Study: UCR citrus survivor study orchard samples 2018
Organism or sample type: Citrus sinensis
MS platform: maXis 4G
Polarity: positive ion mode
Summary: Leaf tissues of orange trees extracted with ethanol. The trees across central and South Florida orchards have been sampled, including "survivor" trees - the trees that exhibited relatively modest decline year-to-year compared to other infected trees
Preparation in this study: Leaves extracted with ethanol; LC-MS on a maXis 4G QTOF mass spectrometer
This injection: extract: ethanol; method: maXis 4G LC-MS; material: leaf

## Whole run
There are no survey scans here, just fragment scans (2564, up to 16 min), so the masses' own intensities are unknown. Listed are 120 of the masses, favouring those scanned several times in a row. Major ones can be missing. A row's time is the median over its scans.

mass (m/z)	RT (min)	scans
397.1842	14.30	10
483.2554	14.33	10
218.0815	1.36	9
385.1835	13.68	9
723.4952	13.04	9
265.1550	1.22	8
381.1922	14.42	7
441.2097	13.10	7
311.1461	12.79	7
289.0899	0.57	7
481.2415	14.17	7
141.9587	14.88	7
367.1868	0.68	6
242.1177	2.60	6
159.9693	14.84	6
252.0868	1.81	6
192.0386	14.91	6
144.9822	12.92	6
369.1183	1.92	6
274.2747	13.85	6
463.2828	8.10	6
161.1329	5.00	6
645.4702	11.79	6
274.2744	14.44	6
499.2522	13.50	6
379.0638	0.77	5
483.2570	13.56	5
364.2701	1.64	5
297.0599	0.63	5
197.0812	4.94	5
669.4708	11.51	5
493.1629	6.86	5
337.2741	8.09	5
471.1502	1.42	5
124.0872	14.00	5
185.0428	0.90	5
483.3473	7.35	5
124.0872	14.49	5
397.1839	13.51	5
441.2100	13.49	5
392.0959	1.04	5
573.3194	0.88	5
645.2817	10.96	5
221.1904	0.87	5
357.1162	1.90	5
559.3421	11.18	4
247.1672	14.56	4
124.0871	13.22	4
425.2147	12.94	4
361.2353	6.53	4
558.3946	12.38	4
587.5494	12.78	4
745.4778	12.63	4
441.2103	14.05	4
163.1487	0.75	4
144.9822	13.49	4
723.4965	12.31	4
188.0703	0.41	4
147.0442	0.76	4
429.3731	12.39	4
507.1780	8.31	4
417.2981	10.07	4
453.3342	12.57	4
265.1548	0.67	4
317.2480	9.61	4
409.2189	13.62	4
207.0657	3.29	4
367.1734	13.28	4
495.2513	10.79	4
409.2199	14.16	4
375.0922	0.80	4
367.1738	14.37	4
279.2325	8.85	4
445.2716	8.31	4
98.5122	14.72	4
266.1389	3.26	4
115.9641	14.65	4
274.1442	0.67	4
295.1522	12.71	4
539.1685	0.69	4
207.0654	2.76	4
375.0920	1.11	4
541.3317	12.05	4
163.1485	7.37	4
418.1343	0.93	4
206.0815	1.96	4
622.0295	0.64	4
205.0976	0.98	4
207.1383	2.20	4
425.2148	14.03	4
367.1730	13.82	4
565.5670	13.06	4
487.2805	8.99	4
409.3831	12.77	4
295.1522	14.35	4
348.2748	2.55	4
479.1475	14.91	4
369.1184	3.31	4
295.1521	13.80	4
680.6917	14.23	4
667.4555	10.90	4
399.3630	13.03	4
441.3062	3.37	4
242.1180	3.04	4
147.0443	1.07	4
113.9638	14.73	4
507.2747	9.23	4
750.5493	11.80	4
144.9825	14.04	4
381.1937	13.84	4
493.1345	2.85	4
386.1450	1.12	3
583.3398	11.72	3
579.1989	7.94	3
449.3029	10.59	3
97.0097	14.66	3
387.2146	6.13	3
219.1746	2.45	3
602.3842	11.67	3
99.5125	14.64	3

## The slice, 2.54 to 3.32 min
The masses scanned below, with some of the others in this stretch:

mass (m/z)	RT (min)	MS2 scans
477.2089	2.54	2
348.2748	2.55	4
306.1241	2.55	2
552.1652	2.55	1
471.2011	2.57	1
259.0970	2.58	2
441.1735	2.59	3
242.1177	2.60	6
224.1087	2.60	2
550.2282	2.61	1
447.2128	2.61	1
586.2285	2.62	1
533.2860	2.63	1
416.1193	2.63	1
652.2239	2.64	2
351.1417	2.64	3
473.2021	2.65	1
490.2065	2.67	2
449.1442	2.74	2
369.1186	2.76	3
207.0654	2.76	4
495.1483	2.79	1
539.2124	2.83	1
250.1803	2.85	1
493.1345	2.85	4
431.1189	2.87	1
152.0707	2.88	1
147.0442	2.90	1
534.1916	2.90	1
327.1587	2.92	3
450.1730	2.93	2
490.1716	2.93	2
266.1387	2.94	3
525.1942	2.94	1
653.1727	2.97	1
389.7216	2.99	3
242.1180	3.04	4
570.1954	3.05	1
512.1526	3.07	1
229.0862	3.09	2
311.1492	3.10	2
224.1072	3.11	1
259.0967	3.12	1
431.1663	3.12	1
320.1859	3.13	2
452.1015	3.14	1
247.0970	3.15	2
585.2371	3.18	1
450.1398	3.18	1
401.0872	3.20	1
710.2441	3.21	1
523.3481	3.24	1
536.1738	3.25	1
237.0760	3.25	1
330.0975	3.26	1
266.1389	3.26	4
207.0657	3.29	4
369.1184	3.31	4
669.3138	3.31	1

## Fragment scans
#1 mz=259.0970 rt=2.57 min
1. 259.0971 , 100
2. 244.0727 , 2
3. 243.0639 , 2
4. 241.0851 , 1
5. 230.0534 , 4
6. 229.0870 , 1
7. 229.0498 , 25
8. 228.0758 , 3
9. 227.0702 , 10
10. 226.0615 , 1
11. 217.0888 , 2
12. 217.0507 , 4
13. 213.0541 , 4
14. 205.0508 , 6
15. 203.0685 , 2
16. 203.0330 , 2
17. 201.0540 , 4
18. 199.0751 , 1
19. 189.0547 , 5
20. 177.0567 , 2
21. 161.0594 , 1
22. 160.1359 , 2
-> Likely formula C15H14O4 ([M+H]+, ion C15H15O4+). (p = 0.90). Likely class: Coumarins and derivatives.
Peak assignments:
  161.0594 C10H9O2+ (loss of C5H6O2)
  189.0547 C11H9O3+ (loss of C4H6O)
  199.0751 C13H11O2+ (loss of C2H4O2)
  201.0540 C12H9O3+ (loss of C3H6O)
  213.0541 C13H9O3+ (loss of C2H6O)
  217.0507 C12H9O4+ (loss of C3H6)
  227.0702 C14H11O3+ (loss of CH4O)
  229.0498 C13H9O4+ (loss of C2H6)
  229.0870 C14H13O3+ (loss of CH2O)
  259.0971 precursor
Ranked candidates for C15H14O4 [M+H]+:
  Xanthoxyletin, COc1c2c(cc3oc(=O)ccc13)OC(C)(C)C=C2 0.24
  5-Methoxyseselin, COc1cc2c(c3oc(=O)ccc13)C=CC(C)(C)O2 0.07
  none of these 0.69

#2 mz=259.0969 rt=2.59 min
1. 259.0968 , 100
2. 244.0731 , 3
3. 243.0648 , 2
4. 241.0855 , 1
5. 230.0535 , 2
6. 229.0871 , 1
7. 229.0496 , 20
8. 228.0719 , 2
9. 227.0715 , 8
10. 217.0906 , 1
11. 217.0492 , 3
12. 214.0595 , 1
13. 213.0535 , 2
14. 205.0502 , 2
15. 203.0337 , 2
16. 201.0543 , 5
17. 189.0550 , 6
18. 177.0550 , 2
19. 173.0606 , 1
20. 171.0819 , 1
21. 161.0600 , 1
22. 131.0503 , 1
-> Likely formula C15H14O4 ([M+H]+, ion C15H15O4+). (p = 0.91). Likely class: Coumarins and derivatives.
Peak assignments:
  161.0600 C10H9O2+ (loss of C5H6O2)
  173.0606 C11H9O2+ (loss of C4H6O2)
  177.0550 C10H9O3+ (loss of C5H6O)
  189.0550 C11H9O3+ (loss of C4H6O)
  201.0543 C12H9O3+ (loss of C3H6O)
  203.0337 C11H7O4+ (loss of C4H8)
  205.0502 C11H9O4+ (loss of C4H6)
  217.0492 C12H9O4+ (loss of C3H6)
  229.0496 C13H9O4+ (loss of C2H6)
  229.0871 C14H13O3+ (loss of CH2O)
  241.0855 C15H13O3+ (loss of H2O)
  243.0648 C14H11O4+ (loss of CH4)
  244.0731 C14H12O4+•
  259.0968 precursor
Ranked candidates for C15H14O4 [M+H]+:
  Xanthoxyletin, COc1c2c(cc3oc(=O)ccc13)OC(C)(C)C=C2 0.24
  5-Methoxyseselin, COc1cc2c(c3oc(=O)ccc13)C=CC(C)(C)O2 0.07
  none of these 0.69

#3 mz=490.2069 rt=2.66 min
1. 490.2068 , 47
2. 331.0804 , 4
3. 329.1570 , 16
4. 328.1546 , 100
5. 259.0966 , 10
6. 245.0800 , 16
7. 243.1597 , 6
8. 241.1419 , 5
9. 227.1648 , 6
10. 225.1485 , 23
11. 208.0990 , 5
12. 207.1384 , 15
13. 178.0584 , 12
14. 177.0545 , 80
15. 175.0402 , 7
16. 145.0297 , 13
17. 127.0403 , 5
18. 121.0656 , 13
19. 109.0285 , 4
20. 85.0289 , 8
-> Likely formula C25H31NO9 ([M+H]+, ion C25H32NO9+). (p = 0.95).
Peak assignments:
  85.0289 C4H5O2+
  109.0285 C6H5O2+
  121.0656 C8H9O+
  177.0545 C10H9O3+
  207.1384 C13H19O2+
  225.1485 C13H21O3+
  227.1648 C13H23O3+
  243.1597 C13H23O4+
  259.0966 C15H15O4+
  328.1546 C19H22NO4+ (loss of C6H10O5)
  331.0804 C17H15O7+ (loss of C8H17NO2)
  490.2068 precursor

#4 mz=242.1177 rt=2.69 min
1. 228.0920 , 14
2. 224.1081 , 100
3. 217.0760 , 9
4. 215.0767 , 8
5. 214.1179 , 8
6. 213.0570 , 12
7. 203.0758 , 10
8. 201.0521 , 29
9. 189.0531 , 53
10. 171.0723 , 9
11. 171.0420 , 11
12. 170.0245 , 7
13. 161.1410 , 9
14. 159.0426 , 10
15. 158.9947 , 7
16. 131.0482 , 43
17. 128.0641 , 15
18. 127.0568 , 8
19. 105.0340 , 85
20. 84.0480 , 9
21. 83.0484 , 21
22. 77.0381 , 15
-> Likely formula C15H15NO2 ([M+H]+, ion C15H16NO2+). (p = 0.90).
Peak assignments:
  77.0381 C6H5+ (loss of C9H11NO2)
  83.0484 C5H7O+ (loss of C10H9NO)
  105.0340 C7H5O+ (loss of C8H11NO)
  224.1081 C15H14NO+ (loss of H2O)
Ranked candidates for C15H15NO2 [M+H]+:
  Mefenamic acid, Cc1cccc(Nc2ccccc2C(=O)O)c1C 0.26
  N-[5-(hydroxymethyl)-2-methylphenyl]benzamide, Cc1ccc(CO)cc1NC(=O)c1ccccc1 0.04
  N-(3-methoxy-2-methylphenyl)benzamide, COc1cccc(NC(=O)c2ccccc2)c1C 0.04
  none of these 0.66

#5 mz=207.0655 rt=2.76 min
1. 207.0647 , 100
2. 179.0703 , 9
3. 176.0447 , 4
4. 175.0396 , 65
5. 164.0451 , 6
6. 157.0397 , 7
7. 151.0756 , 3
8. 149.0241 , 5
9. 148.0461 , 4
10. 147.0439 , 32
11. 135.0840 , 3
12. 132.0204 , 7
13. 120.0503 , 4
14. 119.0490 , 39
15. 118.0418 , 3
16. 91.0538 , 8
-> Ion formula C11H11O4+; adduct and structure open. (p = 1.00). Likely class: Cinnamic acids and derivatives.
Peak assignments:
  91.0538 C7H7+ (loss of C4H4O4)
  119.0490 C8H7O+ (loss of C3H4O3)
  147.0439 C9H7O2+ (loss of C2H4O2)
  149.0241 C8H5O3+ (loss of C3H6O)
  151.0756 C9H11O2+ (loss of C2O2)
  175.0396 C10H7O3+ (loss of CH4O)
  179.0703 C10H11O3+ (loss of CO)
  207.0647 precursor

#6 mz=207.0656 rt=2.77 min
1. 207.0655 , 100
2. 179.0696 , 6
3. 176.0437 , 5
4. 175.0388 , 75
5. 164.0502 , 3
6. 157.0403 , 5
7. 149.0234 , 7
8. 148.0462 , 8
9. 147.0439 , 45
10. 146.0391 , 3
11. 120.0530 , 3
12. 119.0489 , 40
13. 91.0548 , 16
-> Ion formula C11H11O4+; adduct and structure open. (p = 1.00). Likely class: Cinnamic acids and derivatives.
Peak assignments:
  91.0548 C7H7+ (loss of C4H4O4)
  119.0489 C8H7O+ (loss of C3H4O3)
  147.0439 C9H7O2+ (loss of C2H4O2)
  149.0234 C8H5O3+ (loss of C3H6O)
  175.0388 C10H7O3+ (loss of CH4O)
  179.0696 C10H11O3+ (loss of CO)
  207.0655 precursor

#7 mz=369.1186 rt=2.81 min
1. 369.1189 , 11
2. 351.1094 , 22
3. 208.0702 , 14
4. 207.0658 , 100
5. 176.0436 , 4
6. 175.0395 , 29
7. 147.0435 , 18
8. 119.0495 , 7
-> Ion formula C17H21O9+; adduct and structure open. (p = 1.00). Likely class: Cinnamic acids and derivatives.
Peak assignments:
  119.0495 C8H7O+
  147.0435 C9H7O2+
  175.0395 C10H7O3+ (loss of C7H14O6)
  207.0658 C11H11O4+ (loss of C6H10O5)
  369.1189 precursor

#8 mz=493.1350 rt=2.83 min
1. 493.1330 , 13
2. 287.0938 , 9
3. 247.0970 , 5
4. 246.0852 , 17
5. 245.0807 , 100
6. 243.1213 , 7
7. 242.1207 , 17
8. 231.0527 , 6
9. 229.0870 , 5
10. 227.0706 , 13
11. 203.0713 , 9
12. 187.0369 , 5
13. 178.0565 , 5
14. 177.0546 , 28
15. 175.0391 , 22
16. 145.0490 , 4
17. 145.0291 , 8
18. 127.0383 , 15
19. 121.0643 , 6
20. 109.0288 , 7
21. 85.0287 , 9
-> Ion formula C23H25O12+; adduct and structure open. (p = 0.99). Likely class: Coumarins and derivatives.
Peak assignments:
  85.0287 C4H5O2+
  109.0288 C6H5O2+
  121.0643 C8H9O+
  127.0383 C6H7O3+
  145.0291 C9H5O2+
  145.0490 C6H9O4+
  175.0391 C10H7O3+
  177.0546 C10H9O3+
  203.0713 C12H11O3+
  227.0706 C14H11O3+
  229.0870 C14H13O3+
  245.0807 C14H13O4+
  247.0970 C14H15O4+
  493.1330 precursor

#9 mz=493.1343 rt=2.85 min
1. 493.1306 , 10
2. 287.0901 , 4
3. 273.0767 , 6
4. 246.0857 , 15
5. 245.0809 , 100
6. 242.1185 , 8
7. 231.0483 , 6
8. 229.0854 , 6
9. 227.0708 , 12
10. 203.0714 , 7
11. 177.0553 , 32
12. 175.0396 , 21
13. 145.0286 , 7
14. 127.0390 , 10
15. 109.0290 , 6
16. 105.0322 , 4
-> Ion formula C23H25O12+; adduct and structure open. (p = 0.99). Likely class: Coumarins and derivatives.
Peak assignments:
  109.0290 C6H5O2+
  127.0390 C6H7O3+
  145.0286 C9H5O2+
  175.0396 C10H7O3+
  177.0553 C10H9O3+
  203.0714 C12H11O3+
  227.0708 C14H11O3+
  229.0854 C14H13O3+
  245.0809 C14H13O4+
  273.0767 C15H13O5+
  493.1306 precursor

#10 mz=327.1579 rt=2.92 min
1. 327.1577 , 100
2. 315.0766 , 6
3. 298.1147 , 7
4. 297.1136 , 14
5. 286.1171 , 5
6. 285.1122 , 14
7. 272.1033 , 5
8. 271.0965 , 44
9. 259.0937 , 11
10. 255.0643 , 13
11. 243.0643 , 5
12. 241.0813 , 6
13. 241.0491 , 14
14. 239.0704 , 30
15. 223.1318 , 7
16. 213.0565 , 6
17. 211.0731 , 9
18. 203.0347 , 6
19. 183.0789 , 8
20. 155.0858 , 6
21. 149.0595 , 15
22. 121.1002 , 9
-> Likely formula C20H22O4 ([M+H]+, ion C20H23O4+). (p = 0.94).
Peak assignments:
  149.0595 C9H9O2+ (loss of C11H14O2)
  155.0858 C12H11+ (loss of C8H12O4)
  203.0347 C11H7O4+ (loss of C9H16)
  239.0704 C15H11O3+ (loss of C5H12O)
  241.0491 C14H9O4+ (loss of C6H14)
  271.0965 C16H15O4+ (loss of C4H8)
  285.1122 C17H17O4+ (loss of C3H6)
  327.1577 precursor
Ranked candidates for C20H22O4 [M+H]+:
  Dentatin, C=CC(C)(C)c1c2c(c(OC)c3ccc(=O)oc13)C=CC(C)(C)O2 0.29
  C=CC(C)(C)c1c(OC)c2c(c3ccc(=O)oc13)OC(C)(C)C=C2 0.17
  none of these 0.54

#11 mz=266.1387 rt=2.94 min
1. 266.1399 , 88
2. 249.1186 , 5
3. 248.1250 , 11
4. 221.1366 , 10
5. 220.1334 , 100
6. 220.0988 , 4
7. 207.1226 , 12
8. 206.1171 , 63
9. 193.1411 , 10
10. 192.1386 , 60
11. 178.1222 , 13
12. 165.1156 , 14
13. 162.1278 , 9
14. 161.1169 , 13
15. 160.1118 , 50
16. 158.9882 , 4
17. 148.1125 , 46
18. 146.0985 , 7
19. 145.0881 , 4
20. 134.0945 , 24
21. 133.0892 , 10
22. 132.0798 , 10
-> [M+H]+ of C14H19NO4; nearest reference COCC(=O)N(c1c(C)cccc1C)C(C)C(=O)O, or a close isomer.
Peak assignments:
  133.0892 C9H11N+•
  148.1125 C10H14N+ (loss of C4H6O4)
  160.1118 C11H14N+ (loss of C3H6O4)
  162.1278 C11H16N+ (loss of C3H4O4)
  165.1156 C10H15NO+•
  178.1222 C11H16NO+ (loss of C3H4O3)
  192.1386 C12H18NO+ (loss of C2H2O3)
  206.1171 C12H16NO2+ (loss of C2H4O2)
  220.1334 C13H18NO2+ (loss of CH2O2)
  266.1399 precursor

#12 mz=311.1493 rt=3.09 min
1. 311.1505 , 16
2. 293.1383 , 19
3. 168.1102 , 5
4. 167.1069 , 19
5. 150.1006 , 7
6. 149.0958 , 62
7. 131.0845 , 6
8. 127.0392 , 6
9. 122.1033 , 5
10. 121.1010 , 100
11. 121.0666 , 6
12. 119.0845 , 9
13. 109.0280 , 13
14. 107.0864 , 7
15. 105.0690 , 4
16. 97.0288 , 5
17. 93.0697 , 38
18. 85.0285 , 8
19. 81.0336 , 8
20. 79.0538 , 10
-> Ion formula C16H23O6+; adduct and structure open. (p = 1.00).
Peak assignments:
  79.0538 C6H7+
  81.0336 C5H5O+
  85.0285 C4H5O2+
  93.0697 C7H9+
  97.0288 C5H5O2+
  105.0690 C8H9+
  107.0864 C8H11+
  109.0280 C6H5O2+
  121.1010 C9H13+ (loss of C7H10O6)
  127.0392 C6H7O3+ (loss of C10H16O3)
  149.0958 C10H13O+ (loss of C6H10O5)
  167.1069 C10H15O2+ (loss of C6H8O4)
  293.1383 C16H21O5+ (loss of H2O)
  311.1505 precursor

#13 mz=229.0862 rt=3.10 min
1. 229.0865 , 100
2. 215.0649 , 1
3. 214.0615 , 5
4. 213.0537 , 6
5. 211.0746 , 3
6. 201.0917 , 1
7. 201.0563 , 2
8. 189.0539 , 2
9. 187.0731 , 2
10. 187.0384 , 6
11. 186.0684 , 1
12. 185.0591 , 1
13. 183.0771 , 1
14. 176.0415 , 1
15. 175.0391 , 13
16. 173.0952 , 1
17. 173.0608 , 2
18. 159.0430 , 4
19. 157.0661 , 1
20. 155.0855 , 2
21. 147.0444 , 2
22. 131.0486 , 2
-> Likely formula C14H12O3 ([M+H]+, ion C14H13O3+). (p = 0.97).
Peak assignments:
  131.0486 C9H7O+ (loss of C5H6O2)
  147.0444 C9H7O2+ (loss of C5H6O)
  155.0855 C12H11+ (loss of C2H2O3)
  173.0608 C11H9O2+ (loss of C3H4O)
  175.0391 C10H7O3+ (loss of C4H6)
  185.0591 C12H9O2+ (loss of C2H4O)
  187.0384 C11H7O3+ (loss of C3H6)
  189.0539 C11H9O3+ (loss of C3H4)
  201.0917 C13H13O2+ (loss of CO)
  211.0746 C14H11O2+ (loss of H2O)
  229.0865 precursor
Ranked candidates for C14H12O3 [M+H]+:
  Seselin, CC1(C)C=Cc2c(ccc3ccc(=O)oc23)O1 0.10
  Xanthyletin, CC1(C)C=Cc2cc3ccc(=O)oc3cc2O1 0.10
  none of these 0.80

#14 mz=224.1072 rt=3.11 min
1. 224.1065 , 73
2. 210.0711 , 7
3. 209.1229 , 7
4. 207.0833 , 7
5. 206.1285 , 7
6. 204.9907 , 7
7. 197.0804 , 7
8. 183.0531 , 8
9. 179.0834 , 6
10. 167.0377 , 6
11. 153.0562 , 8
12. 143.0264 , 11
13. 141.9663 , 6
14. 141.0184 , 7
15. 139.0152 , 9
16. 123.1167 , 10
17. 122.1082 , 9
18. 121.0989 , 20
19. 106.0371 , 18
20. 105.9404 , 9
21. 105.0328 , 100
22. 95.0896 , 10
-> Best ion formula, uncertain: C15H14NO+. (p = 0.61).
Peak assignments:
  105.0328 C7H5O+ (loss of C8H9N)
  224.1065 precursor

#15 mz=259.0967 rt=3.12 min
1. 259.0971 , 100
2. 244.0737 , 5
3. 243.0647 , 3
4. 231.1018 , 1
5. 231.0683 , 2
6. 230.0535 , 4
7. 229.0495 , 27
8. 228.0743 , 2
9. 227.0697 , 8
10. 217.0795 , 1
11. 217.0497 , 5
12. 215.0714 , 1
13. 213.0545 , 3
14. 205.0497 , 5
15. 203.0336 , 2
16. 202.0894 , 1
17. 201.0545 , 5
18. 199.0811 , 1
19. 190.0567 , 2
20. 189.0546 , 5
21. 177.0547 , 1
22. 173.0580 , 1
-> Ion formula C15H15O4+; adduct and structure open. (p = 1.00). Likely class: Coumarins and derivatives.
Peak assignments:
  177.0547 C10H9O3+ (loss of C5H6O)
  189.0546 C11H9O3+ (loss of C4H6O)
  201.0545 C12H9O3+ (loss of C3H6O)
  203.0336 C11H7O4+ (loss of C4H8)
  205.0497 C11H9O4+ (loss of C4H6)
  213.0545 C13H9O3+ (loss of C2H6O)
  215.0714 C13H11O3+ (loss of C2H4O)
  217.0497 C12H9O4+ (loss of C3H6)
  227.0697 C14H11O3+ (loss of CH4O)
  229.0495 C13H9O4+ (loss of C2H6)
  231.1018 C14H15O3+ (loss of CO)
  243.0647 C14H11O4+ (loss of CH4)
  244.0737 C14H12O4+•
  259.0971 precursor

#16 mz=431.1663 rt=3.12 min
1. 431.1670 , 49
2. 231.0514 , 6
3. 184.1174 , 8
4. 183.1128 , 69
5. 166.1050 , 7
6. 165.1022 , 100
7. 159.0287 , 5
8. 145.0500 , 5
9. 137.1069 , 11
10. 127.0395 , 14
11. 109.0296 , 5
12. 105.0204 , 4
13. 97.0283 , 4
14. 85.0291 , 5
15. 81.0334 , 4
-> Best ion formula, uncertain: C18H27N2O10+. (p = 0.53).
Peak assignments:
  81.0334 C5H5O+
  85.0291 C4H5O2+
  97.0283 C5H5O2+
  127.0395 C6H7O3+
  137.1069 C8H13N2+
  145.0500 C6H9O4+
  159.0287 C6H7O5+
  165.1022 C9H13N2O+
  183.1128 C9H15N2O2+
  431.1670 precursor

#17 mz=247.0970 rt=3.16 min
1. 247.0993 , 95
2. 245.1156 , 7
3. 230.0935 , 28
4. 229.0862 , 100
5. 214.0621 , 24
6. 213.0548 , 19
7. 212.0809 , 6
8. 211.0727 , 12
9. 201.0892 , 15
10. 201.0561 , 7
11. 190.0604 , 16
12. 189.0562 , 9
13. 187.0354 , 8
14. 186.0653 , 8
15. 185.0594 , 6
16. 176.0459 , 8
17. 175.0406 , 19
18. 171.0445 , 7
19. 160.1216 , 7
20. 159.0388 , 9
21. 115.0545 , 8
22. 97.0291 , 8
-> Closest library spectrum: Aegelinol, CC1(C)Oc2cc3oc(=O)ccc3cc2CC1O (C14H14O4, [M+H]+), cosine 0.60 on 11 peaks; too weak to name it. Candidate ion formulas, none certain: C14H15O4+, score 0.96. Top candidate: [M+H]+ of C14H14O4. Under C14H15O4+: assigned product ions: 229.0862 C14H13O3+, 213.0548 C13H9O3+, 185.0594 C12H9O2+, 171.0445 C11H7O2+, 115.0545 C9H7+, 97.0291 C5H5O2+. Mass differences fit H2O to 229.0862.

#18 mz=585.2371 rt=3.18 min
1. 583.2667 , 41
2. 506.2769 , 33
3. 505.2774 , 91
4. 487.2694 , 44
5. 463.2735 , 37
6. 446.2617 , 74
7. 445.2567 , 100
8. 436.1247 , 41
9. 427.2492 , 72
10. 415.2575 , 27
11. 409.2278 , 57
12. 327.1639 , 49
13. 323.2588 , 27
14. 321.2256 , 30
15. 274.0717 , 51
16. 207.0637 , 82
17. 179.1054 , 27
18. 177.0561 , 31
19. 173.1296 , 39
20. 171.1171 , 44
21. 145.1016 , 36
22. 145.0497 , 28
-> Best ion formula, uncertain: C28H41O11S+.

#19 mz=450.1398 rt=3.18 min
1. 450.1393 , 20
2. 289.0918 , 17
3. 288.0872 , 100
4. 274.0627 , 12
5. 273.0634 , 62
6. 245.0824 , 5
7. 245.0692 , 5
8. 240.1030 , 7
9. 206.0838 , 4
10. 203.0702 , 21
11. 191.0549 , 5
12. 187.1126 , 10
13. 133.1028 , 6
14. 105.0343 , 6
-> Likely formula C21H23NO10 ([M+H]+, ion C21H24NO10+). (p = 0.88).
Peak assignments:
  105.0343 C7H5O+
  187.1126 C13H15O+
  191.0549 C7H11O6+
  203.0702 C12H11O3+
  240.1030 C15H14NO2+
  273.0634 C14H11NO5+•
  274.0627 C18H10O3+•
  288.0872 C15H14NO5+ (loss of C6H10O5)
  450.1393 precursor

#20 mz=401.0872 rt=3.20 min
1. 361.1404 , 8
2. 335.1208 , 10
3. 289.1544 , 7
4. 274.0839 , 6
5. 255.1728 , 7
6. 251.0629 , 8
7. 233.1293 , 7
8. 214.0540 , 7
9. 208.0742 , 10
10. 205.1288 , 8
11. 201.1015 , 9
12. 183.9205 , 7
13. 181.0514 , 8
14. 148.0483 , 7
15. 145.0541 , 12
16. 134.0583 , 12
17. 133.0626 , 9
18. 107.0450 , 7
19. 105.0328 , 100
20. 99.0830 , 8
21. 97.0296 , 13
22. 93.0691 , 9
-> Best ion formula, uncertain: C20H17O9+. This ion alone may not settle the call. (p = 0.69).
Peak assignments:
  93.0691 C7H9+
  105.0328 C7H5O+

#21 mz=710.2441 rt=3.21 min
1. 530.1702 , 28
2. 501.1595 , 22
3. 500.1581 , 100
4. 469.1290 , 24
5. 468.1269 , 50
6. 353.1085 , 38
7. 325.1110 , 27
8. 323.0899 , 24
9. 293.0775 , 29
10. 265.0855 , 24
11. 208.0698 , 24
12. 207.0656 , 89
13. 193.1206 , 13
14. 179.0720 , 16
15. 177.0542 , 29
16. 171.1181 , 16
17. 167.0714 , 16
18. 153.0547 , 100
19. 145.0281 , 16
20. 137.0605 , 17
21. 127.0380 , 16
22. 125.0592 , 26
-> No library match. Formula: undetermined. By mass alone: 153.0547 C8H9O3+.

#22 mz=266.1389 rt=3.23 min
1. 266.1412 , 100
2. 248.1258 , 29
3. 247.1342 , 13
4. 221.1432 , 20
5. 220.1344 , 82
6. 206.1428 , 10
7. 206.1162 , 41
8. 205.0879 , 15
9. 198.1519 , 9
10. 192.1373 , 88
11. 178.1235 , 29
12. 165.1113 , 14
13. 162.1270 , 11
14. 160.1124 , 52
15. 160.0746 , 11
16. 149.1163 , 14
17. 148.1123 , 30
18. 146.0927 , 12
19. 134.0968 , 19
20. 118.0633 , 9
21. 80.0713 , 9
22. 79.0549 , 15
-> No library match. Formula: undetermined. Mass differences fit CH2O2 to 220.1344, C2H2O3 to 192.1373, C5H8O4 to 134.0968. By mass alone: 160.1124 C11H14N+, 148.1123 C10H14N+, 146.0927 C5H12N3O2+, 134.0968 C9H12N+, 79.0549 C6H7+.

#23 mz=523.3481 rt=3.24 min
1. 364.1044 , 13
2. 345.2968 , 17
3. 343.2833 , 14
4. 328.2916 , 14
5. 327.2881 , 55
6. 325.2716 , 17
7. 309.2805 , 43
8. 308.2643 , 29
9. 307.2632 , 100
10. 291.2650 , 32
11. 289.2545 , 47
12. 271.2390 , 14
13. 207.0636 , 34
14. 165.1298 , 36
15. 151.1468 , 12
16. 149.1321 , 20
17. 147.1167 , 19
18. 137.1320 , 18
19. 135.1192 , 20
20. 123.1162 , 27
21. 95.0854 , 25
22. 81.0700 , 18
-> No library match. Formula: undetermined. By mass alone: 149.1321 C11H17+, 147.1167 C11H15+, 137.1320 C10H17+, 95.0854 C7H11+, 81.0700 C6H9+.

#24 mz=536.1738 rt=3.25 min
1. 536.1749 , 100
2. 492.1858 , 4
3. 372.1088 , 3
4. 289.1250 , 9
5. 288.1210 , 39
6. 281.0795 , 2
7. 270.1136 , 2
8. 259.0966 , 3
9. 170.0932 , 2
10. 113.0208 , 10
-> Best ion formula, uncertain: C23H31NNaO12+. A better scan would help confirm this. (p = 0.69).
Peak assignments:
  113.0208 C3H6NaO3+
  170.0932 C10H13NNa+
  259.0966 C15H15O4+
  270.1136 C16H16NO3+
  281.0795 C15H14NaO4+
  288.1210 C14H19NNaO4+
  492.1858 C22H31NNaO10+ (loss of CO2)
  536.1749 precursor

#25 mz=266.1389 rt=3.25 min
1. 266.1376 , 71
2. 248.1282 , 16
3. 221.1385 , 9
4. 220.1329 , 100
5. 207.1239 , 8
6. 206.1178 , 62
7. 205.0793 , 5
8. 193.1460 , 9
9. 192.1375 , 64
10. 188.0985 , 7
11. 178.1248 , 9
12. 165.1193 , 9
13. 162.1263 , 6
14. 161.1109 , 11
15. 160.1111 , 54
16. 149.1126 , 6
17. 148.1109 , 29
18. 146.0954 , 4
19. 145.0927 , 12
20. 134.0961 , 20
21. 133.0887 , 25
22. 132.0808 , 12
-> Ion formula C14H20NO4+; adduct and structure open. (p = 1.00). Likely class: Carboxylic acids and derivatives.
Peak assignments:
  132.0808 C9H10N+ (loss of C5H10O4)
  134.0961 C9H12N+ (loss of C5H8O4)
  192.1375 C12H18NO+ (loss of C2H2O3)
  206.1178 C12H16NO2+ (loss of C2H4O2)
  220.1329 C13H18NO2+ (loss of CH2O2)
  248.1282 C14H18NO3+ (loss of H2O)
  266.1376 precursor

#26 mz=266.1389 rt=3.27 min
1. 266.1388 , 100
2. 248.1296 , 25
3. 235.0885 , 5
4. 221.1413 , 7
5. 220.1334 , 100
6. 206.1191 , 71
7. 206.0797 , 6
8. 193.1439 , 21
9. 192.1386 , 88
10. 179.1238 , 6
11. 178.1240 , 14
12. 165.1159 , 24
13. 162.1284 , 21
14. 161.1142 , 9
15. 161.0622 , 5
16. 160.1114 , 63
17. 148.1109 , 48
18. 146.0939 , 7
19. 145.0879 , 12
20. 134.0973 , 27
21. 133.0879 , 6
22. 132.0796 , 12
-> Ion formula C14H20NO4+; adduct and structure open. A better scan would help confirm this. (p = 0.98).
Peak assignments:
  134.0973 C9H12N+ (loss of C5H8O4)
  145.0879 C10H11N+•
  160.1114 C11H14N+ (loss of C3H6O4)
  162.1284 C11H16N+ (loss of C3H4O4)
  165.1159 C10H15NO+•
  192.1386 C12H18NO+ (loss of C2H2O3)
  220.1334 C13H18NO2+ (loss of CH2O2)
  266.1388 precursor

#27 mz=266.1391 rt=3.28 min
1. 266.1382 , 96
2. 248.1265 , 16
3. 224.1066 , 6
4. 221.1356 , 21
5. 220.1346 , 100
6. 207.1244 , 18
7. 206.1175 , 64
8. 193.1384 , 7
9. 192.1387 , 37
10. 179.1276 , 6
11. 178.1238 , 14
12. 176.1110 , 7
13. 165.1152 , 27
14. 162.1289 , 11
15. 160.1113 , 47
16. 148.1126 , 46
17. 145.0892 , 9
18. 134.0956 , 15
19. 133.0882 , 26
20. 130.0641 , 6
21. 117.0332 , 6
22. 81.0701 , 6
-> Ion formula C14H20NO4+; adduct and structure open. A better scan would help confirm this. (p = 0.98).
Peak assignments:
  81.0701 C6H9+ (loss of C8H11NO4)
  117.0332 C8H5O+ (loss of C6H15NO3)
  148.1126 C10H14N+ (loss of C4H6O4)
  160.1113 C11H14N+ (loss of C3H6O4)
  165.1152 C10H15NO+•
  192.1387 C12H18NO+ (loss of C2H2O3)
  206.1175 C12H16NO2+ (loss of C2H4O2)
  266.1382 precursor

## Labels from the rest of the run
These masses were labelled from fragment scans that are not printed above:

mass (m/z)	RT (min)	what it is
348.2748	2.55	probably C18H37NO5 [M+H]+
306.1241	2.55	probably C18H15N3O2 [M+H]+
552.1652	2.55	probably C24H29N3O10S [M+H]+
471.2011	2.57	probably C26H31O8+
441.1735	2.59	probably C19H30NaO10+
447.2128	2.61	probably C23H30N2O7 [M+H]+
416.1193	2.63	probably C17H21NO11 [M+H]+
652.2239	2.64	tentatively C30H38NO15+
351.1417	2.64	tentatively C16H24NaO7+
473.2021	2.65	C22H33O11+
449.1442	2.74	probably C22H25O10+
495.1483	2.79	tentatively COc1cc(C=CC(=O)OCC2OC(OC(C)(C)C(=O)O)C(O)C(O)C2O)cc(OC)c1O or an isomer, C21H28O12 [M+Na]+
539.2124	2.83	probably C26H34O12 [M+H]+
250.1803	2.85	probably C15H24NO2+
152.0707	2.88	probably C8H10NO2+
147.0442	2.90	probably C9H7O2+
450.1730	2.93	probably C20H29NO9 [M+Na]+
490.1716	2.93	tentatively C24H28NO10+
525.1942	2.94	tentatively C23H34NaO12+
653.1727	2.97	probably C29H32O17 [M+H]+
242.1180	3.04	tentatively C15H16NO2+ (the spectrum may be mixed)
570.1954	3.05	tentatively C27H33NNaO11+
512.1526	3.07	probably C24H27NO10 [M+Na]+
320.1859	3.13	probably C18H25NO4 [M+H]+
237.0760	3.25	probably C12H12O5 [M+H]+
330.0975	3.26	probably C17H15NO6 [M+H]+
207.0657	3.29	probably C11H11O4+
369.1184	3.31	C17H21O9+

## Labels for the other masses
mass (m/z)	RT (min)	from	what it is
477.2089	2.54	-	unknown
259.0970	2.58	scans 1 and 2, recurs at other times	probably C15H14O4 [M+H]+ (perhaps background, or a peak's tail)
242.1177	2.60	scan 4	probably C15H15NO2 [M+H]+
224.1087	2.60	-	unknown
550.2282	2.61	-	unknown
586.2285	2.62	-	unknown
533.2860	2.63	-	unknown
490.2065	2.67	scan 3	probably C25H31NO9 [M+H]+
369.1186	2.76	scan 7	C17H21O9+
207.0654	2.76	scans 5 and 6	C11H11O4+
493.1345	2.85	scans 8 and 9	C23H25O12+
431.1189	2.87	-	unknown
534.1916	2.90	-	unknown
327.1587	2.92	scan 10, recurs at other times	probably C20H22O4 [M+H]+ (perhaps background, or a peak's tail)
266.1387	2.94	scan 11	tentatively COCC(=O)N(c1c(C)cccc1C)C(C)C(=O)O or an isomer, C14H19NO4 [M+H]+
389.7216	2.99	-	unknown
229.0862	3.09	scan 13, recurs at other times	probably C14H12O3 [M+H]+ (perhaps background, or a peak's tail)
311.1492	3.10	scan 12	C16H23O6+
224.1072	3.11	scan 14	tentatively C15H14NO+
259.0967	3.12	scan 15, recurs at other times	C15H15O4+ (perhaps background, or a peak's tail)
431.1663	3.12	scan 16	tentatively C18H27N2O10+
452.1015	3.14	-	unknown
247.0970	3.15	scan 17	unknown
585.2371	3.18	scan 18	tentatively C28H41O11S+
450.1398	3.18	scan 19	probably C21H23NO10 [M+H]+
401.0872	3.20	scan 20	tentatively C20H17O9+
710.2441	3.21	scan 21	unknown
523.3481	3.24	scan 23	unknown
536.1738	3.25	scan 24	tentatively C23H31NNaO12+
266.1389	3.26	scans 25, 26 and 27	C14H20NO4+
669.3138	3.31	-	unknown